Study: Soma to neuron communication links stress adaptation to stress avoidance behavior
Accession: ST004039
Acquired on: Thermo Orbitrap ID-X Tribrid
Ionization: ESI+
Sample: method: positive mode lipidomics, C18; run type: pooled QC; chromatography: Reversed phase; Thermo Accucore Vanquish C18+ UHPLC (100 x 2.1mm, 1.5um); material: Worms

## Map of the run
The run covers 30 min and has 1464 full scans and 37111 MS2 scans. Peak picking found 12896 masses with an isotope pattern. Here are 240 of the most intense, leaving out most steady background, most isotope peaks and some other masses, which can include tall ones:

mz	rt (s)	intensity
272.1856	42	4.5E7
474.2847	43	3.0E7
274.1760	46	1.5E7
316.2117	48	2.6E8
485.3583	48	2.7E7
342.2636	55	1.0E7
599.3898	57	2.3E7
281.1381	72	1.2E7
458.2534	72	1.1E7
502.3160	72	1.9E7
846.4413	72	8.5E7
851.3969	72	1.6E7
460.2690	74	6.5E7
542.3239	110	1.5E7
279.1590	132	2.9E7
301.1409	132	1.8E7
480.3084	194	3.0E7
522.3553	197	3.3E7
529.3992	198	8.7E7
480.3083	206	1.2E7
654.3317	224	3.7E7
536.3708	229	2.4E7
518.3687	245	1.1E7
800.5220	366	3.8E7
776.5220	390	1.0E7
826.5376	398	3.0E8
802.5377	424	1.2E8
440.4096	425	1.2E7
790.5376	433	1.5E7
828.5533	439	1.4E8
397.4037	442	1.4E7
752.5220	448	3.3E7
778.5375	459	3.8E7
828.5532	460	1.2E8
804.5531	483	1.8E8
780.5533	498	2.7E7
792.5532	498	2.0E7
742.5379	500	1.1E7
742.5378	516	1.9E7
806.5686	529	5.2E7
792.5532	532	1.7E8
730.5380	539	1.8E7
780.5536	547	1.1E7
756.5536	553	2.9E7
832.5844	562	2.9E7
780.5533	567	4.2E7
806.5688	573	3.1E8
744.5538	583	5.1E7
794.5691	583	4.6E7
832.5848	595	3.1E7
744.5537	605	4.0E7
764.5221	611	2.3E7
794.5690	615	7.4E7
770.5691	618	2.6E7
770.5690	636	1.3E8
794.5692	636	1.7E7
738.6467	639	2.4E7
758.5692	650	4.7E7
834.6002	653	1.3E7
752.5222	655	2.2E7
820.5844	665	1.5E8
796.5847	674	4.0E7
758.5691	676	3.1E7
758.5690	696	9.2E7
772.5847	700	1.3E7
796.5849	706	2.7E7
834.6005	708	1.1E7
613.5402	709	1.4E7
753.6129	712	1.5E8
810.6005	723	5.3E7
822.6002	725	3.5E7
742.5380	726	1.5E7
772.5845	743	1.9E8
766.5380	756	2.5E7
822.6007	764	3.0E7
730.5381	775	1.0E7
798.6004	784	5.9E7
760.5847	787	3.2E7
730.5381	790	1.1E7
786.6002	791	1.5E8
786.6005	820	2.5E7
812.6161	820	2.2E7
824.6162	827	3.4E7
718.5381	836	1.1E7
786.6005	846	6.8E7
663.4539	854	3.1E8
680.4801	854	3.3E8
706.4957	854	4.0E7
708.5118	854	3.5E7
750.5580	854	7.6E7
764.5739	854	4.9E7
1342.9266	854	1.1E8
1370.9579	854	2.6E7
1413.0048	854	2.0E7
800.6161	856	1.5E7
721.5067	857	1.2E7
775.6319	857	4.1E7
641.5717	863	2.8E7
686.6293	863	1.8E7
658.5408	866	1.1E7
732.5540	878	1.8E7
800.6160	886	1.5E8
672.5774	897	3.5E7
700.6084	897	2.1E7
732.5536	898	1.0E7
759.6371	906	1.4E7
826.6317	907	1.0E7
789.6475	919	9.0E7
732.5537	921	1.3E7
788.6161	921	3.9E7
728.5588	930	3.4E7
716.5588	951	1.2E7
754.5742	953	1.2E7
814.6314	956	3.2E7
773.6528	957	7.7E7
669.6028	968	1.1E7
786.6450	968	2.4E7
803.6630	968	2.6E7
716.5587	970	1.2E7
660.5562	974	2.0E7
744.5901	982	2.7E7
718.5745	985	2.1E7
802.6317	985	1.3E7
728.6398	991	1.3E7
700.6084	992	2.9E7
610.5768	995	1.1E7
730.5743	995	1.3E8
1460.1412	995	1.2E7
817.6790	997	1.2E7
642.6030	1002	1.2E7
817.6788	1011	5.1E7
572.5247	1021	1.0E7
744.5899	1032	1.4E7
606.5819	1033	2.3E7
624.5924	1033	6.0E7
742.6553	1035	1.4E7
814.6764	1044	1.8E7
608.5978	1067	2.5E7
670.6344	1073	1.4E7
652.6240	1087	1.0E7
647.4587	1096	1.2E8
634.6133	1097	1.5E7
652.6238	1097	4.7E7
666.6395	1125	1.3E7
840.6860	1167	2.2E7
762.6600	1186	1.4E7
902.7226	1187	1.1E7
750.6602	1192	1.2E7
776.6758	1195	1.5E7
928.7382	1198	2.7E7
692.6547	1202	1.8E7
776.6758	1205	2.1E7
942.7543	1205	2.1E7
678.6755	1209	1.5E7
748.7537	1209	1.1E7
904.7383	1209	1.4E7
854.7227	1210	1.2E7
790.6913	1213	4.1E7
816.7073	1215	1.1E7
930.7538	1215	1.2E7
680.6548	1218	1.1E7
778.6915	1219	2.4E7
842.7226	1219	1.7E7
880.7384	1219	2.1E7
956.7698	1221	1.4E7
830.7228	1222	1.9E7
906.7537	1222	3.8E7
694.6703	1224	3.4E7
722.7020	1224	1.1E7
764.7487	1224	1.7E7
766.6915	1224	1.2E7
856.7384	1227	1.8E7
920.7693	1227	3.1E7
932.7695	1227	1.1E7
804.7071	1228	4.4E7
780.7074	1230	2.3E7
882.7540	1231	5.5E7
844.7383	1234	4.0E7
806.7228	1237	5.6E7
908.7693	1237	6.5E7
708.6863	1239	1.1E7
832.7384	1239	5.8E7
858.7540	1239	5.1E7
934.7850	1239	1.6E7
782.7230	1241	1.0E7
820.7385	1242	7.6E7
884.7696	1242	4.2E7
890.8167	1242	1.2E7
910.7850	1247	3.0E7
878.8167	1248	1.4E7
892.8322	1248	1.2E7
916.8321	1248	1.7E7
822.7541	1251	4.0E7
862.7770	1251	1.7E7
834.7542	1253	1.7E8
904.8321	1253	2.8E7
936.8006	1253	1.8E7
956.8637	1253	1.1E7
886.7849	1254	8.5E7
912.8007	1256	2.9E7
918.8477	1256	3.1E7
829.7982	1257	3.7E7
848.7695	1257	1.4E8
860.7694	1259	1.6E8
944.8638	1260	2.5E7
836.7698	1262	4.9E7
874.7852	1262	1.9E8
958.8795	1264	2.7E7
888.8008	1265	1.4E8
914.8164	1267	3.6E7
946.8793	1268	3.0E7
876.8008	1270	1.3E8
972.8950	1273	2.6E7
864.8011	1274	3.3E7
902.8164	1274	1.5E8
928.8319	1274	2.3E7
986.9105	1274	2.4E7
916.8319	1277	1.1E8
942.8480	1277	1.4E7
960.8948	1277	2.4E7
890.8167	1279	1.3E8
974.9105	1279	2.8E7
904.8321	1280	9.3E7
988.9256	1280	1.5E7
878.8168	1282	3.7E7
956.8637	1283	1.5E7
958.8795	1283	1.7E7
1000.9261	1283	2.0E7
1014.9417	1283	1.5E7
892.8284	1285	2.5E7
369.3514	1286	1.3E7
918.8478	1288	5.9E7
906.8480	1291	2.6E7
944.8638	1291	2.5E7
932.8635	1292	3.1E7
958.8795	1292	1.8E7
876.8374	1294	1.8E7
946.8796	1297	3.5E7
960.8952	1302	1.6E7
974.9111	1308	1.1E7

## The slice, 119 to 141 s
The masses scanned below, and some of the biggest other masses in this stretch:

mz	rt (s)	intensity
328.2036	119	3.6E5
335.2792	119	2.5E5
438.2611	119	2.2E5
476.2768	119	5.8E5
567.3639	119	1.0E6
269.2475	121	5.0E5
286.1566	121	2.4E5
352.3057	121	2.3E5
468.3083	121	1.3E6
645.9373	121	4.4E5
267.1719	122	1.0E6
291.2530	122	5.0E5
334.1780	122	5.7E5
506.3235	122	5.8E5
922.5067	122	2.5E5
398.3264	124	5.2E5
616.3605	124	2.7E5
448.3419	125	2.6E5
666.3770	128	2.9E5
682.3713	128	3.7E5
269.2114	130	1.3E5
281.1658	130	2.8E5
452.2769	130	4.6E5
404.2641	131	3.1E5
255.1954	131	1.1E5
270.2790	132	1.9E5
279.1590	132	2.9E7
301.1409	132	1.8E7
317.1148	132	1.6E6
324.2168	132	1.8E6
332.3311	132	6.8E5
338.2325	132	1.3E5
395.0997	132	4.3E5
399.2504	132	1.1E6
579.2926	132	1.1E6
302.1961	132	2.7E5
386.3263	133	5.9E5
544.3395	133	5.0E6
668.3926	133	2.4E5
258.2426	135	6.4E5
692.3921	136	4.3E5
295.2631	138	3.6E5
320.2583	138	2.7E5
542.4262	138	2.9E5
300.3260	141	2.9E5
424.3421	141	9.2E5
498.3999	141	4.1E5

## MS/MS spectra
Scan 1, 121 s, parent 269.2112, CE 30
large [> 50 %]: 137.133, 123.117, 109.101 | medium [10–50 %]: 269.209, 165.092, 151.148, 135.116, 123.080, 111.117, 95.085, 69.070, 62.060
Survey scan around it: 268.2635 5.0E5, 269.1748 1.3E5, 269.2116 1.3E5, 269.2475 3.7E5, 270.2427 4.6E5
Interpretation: Ion formula probably C16H29O3+. The spectrum may be mixed.
Peak assignments: 269.209 C16H29O3+ (precursor) | 151.148 C11H19+ | 137.133 C10H17+ | 135.116 C10H15+ | 123.117 C9H15+ | 123.080 C8H11O+ | 111.117 C8H15+ | 109.101 C8H13+ | 95.085 C7H11+ | 69.070 C5H9+

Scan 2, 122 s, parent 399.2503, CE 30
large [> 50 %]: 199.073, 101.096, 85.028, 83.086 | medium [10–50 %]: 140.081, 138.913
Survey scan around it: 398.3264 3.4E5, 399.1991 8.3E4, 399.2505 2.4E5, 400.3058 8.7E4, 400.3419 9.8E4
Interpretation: [M+H]+ of C18H39O7P; best candidate, uncertain: Tri(butoxyethyl)phosphate, CCCCOCCOP(=O)(OCCOCCCC)OCCOCCCC. The spectrum may be mixed.
Chance of each structure for C18H39O7P [M+H]+: Tri(butoxyethyl)phosphate, CCCCOCCOP(=O)(OCCOCCCC)OCCOCCCC, p=64% | something else, p=36%
Peak assignments: 199.073 C6H16O5P+ | 101.096 C6H13O+ | 85.028 C4H5O2+ | 83.086 C6H11+

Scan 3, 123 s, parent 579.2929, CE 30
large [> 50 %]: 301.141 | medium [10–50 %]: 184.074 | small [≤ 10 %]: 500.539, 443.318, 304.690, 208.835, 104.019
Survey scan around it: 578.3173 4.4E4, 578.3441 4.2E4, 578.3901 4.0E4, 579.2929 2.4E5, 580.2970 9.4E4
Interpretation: Ion formula probably C32H44NaO8+.
Peak assignments: 301.141 C16H22NaO4+

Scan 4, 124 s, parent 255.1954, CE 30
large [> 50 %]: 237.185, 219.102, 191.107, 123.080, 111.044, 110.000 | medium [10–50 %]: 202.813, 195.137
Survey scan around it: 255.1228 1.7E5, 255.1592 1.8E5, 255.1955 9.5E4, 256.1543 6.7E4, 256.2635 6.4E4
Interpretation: The ion is C15H27O3+.
Chance of each structure for C15H26O3 [M+H]+: 3-decylidene-4-hydroxy-5-methyloxolan-2-one, CCCCCCCCCC=C1C(=O)OC(C)C1O, p=10% | something else, p=90%
Peak assignments: 237.185 C15H25O2+ (H2O lost) | 195.137 C12H19O2+ (C3H8O lost) | 123.080 C8H11O+ | 111.044 C6H7O2+

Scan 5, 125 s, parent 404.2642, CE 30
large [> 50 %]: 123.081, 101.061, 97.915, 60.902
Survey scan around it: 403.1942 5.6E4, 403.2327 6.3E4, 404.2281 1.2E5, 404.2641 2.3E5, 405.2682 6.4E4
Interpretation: Ion formula probably C20H38NO7+. A better scan would help confirm this.

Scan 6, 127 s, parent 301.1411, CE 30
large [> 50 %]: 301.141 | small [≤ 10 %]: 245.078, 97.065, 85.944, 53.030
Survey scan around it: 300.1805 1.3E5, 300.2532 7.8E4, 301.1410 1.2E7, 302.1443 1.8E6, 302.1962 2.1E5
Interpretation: Ion formula probably C16H22NaO4+.
Peak assignments: 301.141 C16H22NaO4+ (precursor) | 245.078 C12H14NaO4+ (C4H8 lost) | 97.065 C6H9O+

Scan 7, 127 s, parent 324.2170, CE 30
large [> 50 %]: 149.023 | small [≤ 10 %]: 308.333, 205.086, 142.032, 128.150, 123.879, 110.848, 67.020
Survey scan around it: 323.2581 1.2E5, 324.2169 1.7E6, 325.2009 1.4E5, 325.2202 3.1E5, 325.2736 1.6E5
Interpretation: The ion is C18H30NO4+.
Peak assignments: 149.023 C8H5O3+

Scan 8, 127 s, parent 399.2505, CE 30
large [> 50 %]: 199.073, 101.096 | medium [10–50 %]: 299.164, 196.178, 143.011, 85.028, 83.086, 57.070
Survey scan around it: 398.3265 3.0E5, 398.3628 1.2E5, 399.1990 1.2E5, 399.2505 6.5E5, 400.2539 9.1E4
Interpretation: Tri(butoxyethyl)phosphate, C18H39O7P, [M+H]+, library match (level 2). SMILES CCCCOCCOP(=O)(OCCOCCCC)OCCOCCCC.
Peak assignments: 199.073 C6H16O5P+ | 143.011 C2H8O5P+ | 101.096 C6H13O+ | 83.086 C6H11+ | 57.070 C4H9+

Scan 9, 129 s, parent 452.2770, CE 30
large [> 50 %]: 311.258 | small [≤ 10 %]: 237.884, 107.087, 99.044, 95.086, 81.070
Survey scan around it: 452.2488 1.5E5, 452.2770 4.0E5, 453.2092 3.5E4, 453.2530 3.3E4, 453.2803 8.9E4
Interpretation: lysophosphatidylethanolamine; LPE 16:1; C21H42NO7P; [M+H]+. Double-bond position and branching are not determined.
Peak assignments: 311.258 C19H35O3+ | 99.044 C5H7O2+ | 95.086 C7H11+ | 81.070 C6H9+

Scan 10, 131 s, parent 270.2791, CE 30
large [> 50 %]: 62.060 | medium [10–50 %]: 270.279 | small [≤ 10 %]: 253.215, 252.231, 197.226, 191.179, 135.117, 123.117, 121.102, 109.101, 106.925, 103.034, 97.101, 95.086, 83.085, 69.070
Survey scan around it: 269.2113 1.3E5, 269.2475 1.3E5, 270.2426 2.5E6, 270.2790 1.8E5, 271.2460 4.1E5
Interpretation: The ion is C17H36NO+.
Chance of each structure for C17H35NO [M+H]+: 2-(pentadec-1-enylamino)ethanol, CCCCCCCCCCCCCC=CNCCO, p=18% | something else, p=82%
Peak assignments: 270.279 C17H36NO+ (precursor) | 135.117 C10H15+ | 121.102 C9H13+ | 109.101 C8H13+ | 95.086 C7H11+ | 62.060 C2H8NO+

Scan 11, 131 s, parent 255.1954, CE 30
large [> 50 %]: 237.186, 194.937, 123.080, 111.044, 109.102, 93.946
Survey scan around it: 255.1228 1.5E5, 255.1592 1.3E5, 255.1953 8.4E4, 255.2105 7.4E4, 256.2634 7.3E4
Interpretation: The ion is C15H27O3+.
Chance of each structure for C15H26O3 [M+H]+: Trichodone A, CC1=CC(=O)C(C(C)CCC(O)C(C)(C)O)CC1, p=8% | Xylariterpenoid I, CC1=CCC2(O)CC1C2(C)CCC(O)C(C)(C)O, p=5% | 4-(6-methyl-4-oxoheptan-2-yl)cyclohexane-1-carboxylic acid, CC(C)CC(=O)CC(C)C1CCC(C(=O)O)CC1, p=5% | something else, p=82%
Peak assignments: 123.080 C8H11O+ | 111.044 C6H7O2+ | 109.102 C8H13+

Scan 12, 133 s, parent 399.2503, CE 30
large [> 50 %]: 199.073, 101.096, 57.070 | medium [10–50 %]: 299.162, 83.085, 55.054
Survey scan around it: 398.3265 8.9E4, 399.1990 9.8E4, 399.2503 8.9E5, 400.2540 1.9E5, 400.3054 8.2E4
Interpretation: C18H39O7P, seen as [M+H]+; assigned to Tri(butoxyethyl)phosphate, CCCCOCCOP(=O)(OCCOCCCC)OCCOCCCC.
Chance of each structure for C18H39O7P [M+H]+: Tri(butoxyethyl)phosphate, CCCCOCCOP(=O)(OCCOCCCC)OCCOCCCC, p=96% | something else, p=4%
Peak assignments: 199.073 C6H16O5P+ | 101.096 C6H13O+ | 83.085 C6H11+ | 57.070 C4H9+ | 55.054 C4H7+

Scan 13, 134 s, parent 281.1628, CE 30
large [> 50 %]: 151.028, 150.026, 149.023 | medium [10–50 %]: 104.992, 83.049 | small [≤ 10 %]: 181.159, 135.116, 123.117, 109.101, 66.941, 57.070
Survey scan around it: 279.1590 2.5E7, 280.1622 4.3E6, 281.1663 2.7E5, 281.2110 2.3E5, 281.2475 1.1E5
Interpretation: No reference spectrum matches. No confident formula. Small ions: 135.116 C10H15+, 83.049 C5H7O+, 57.070 C4H9+.

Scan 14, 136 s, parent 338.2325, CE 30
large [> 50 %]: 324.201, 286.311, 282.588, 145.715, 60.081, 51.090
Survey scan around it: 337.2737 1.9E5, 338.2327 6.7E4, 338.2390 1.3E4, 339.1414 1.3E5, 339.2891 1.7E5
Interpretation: Ion formula probably C19H32NO4+. Some main peaks are unassigned, so the spectrum may be mixed. The spectrum may be mixed.

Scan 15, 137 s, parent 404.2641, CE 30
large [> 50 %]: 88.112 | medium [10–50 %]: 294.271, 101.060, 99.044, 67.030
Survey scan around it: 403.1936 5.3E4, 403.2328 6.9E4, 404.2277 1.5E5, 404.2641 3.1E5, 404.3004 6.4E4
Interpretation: Ion formula probably C20H38NO7+. A better scan would help confirm this.
Peak assignments: 101.060 C5H9O2+ | 99.044 C5H7O2+ | 88.112 C5H14N+

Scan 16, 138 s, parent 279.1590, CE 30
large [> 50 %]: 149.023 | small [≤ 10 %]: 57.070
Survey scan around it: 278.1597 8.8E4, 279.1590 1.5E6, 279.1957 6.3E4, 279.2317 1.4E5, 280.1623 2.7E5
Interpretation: Appears at about the same time as scan 6, and together they fit one molecule, C16H22O4, as [M+Na]+ there and [M+H]+ here. [M+H]+ of C16H22O4; a weak lead is Dibutyl phthalate, CCCCOC(=O)c1ccccc1C(=O)OCCCC or something close to it. Likely class: Benzene and substituted derivatives.
Peak assignments: 149.023 C8H5O3+

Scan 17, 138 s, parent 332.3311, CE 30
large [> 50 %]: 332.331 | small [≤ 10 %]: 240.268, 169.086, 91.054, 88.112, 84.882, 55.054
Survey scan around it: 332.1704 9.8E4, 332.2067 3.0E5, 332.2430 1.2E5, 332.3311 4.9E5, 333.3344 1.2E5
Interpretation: [M]+ of C23H42N; a weak lead is Benzyl-dimethyl-tetradecylammonium, CCCCCCCCCCCCCC[N+](C)(C)Cc1ccccc1 or something close to it. The spectrum may be mixed.
Peak assignments: 332.331 C23H42N+ (precursor) | 240.268 C16H34N+ (C7H8 lost) | 91.054 C7H7+ | 88.112 C5H14N+ | 55.054 C4H7+

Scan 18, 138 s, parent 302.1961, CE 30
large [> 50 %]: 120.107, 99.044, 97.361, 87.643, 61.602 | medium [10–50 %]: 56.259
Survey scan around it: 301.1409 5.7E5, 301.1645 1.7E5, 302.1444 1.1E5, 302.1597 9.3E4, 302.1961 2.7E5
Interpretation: Ion formula probably C15H28NO5+. A better scan would help confirm this. Some main peaks are unassigned, so the spectrum may be mixed. The spectrum may be mixed.

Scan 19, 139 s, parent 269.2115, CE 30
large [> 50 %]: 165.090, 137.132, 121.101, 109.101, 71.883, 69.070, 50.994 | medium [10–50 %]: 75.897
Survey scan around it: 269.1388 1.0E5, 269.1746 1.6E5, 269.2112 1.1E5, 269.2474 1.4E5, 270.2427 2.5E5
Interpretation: The ion is C16H29O3+. A better scan would help confirm this. The spectrum may be mixed.
Peak assignments: 137.132 C10H17+ | 121.101 C9H13+ | 109.101 C8H13+ | 69.070 C5H9+

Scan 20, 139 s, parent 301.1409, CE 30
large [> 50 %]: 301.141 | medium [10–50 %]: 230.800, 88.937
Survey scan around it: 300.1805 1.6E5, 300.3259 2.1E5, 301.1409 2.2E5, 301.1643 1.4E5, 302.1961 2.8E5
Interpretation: Appears at about the same time as scan 16, and together they fit one molecule, C16H22O4, as [M+H]+ there and [M+Na]+ here. So this ion is probably C16H22NaO4+.

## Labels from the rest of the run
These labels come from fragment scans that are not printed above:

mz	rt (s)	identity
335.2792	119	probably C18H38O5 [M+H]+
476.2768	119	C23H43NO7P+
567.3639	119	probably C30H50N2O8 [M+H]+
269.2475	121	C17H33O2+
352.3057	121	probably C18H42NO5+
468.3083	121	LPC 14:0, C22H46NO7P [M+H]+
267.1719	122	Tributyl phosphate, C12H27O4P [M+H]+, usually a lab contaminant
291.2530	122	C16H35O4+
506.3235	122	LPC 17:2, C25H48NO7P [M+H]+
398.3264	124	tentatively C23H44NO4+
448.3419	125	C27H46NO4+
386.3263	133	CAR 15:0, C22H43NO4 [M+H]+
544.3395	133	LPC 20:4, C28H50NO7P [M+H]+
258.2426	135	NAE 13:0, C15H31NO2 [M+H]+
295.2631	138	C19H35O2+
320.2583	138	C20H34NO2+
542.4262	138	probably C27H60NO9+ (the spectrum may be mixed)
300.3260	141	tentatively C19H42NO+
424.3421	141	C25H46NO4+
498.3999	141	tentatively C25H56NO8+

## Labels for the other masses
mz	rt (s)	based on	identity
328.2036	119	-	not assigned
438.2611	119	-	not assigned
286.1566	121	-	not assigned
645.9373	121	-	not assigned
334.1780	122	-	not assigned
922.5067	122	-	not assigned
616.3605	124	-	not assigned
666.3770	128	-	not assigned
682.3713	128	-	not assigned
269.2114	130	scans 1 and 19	tentatively C16H29O3+ (the spectrum may be mixed)
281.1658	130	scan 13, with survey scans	probably an isotope peak of 279.1590
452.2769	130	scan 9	LPE 16:1, C21H42NO7P [M+H]+
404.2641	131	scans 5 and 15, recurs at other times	tentatively C20H38NO7+ (perhaps background, or a peak's tail)
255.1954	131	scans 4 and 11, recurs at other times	C15H27O3+ (perhaps background, or a peak's tail)
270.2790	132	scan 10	C17H36NO+
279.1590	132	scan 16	tentatively Dibutyl phthalate or an isomer, C16H22O4 [M+H]+, usually a lab contaminant
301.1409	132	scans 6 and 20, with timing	probably [M+Na]+ of the molecule that gives 279.1590 (tentatively Dibutyl phthalate or an isomer), usually a lab contaminant
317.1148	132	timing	probably [M+K]+ of the molecule that gives 279.1590 (tentatively Dibutyl phthalate or an isomer), usually a lab contaminant
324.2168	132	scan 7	C18H30NO4+
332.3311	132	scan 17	tentatively Benzyl-dimethyl-tetradecylammonium or an isomer, C23H42N [M]+ (the spectrum may be mixed), usually a lab contaminant
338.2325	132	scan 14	tentatively C19H32NO4+ (the spectrum may be mixed)
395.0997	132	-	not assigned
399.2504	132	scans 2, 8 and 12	putatively Tri(butoxyethyl)phosphate, C18H39O7P [M+H]+, usually a lab contaminant
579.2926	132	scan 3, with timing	probably [2M+Na]+ of the molecule that gives 279.1590 (tentatively Dibutyl phthalate or an isomer), usually a lab contaminant
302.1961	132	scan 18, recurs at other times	tentatively C15H28NO5+ (the spectrum may be mixed) (perhaps background, or a peak's tail)
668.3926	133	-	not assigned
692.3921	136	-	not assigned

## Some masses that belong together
- At 132 s, 4 masses probably come from one molecule, tentatively Dibutyl phthalate or an isomer (C16H22O4), usually a lab contaminant: 279.1590 [M+H]+, 301.1409 [M+Na]+, 317.1148 [M+K]+ and 579.2926 [2M+Na]+.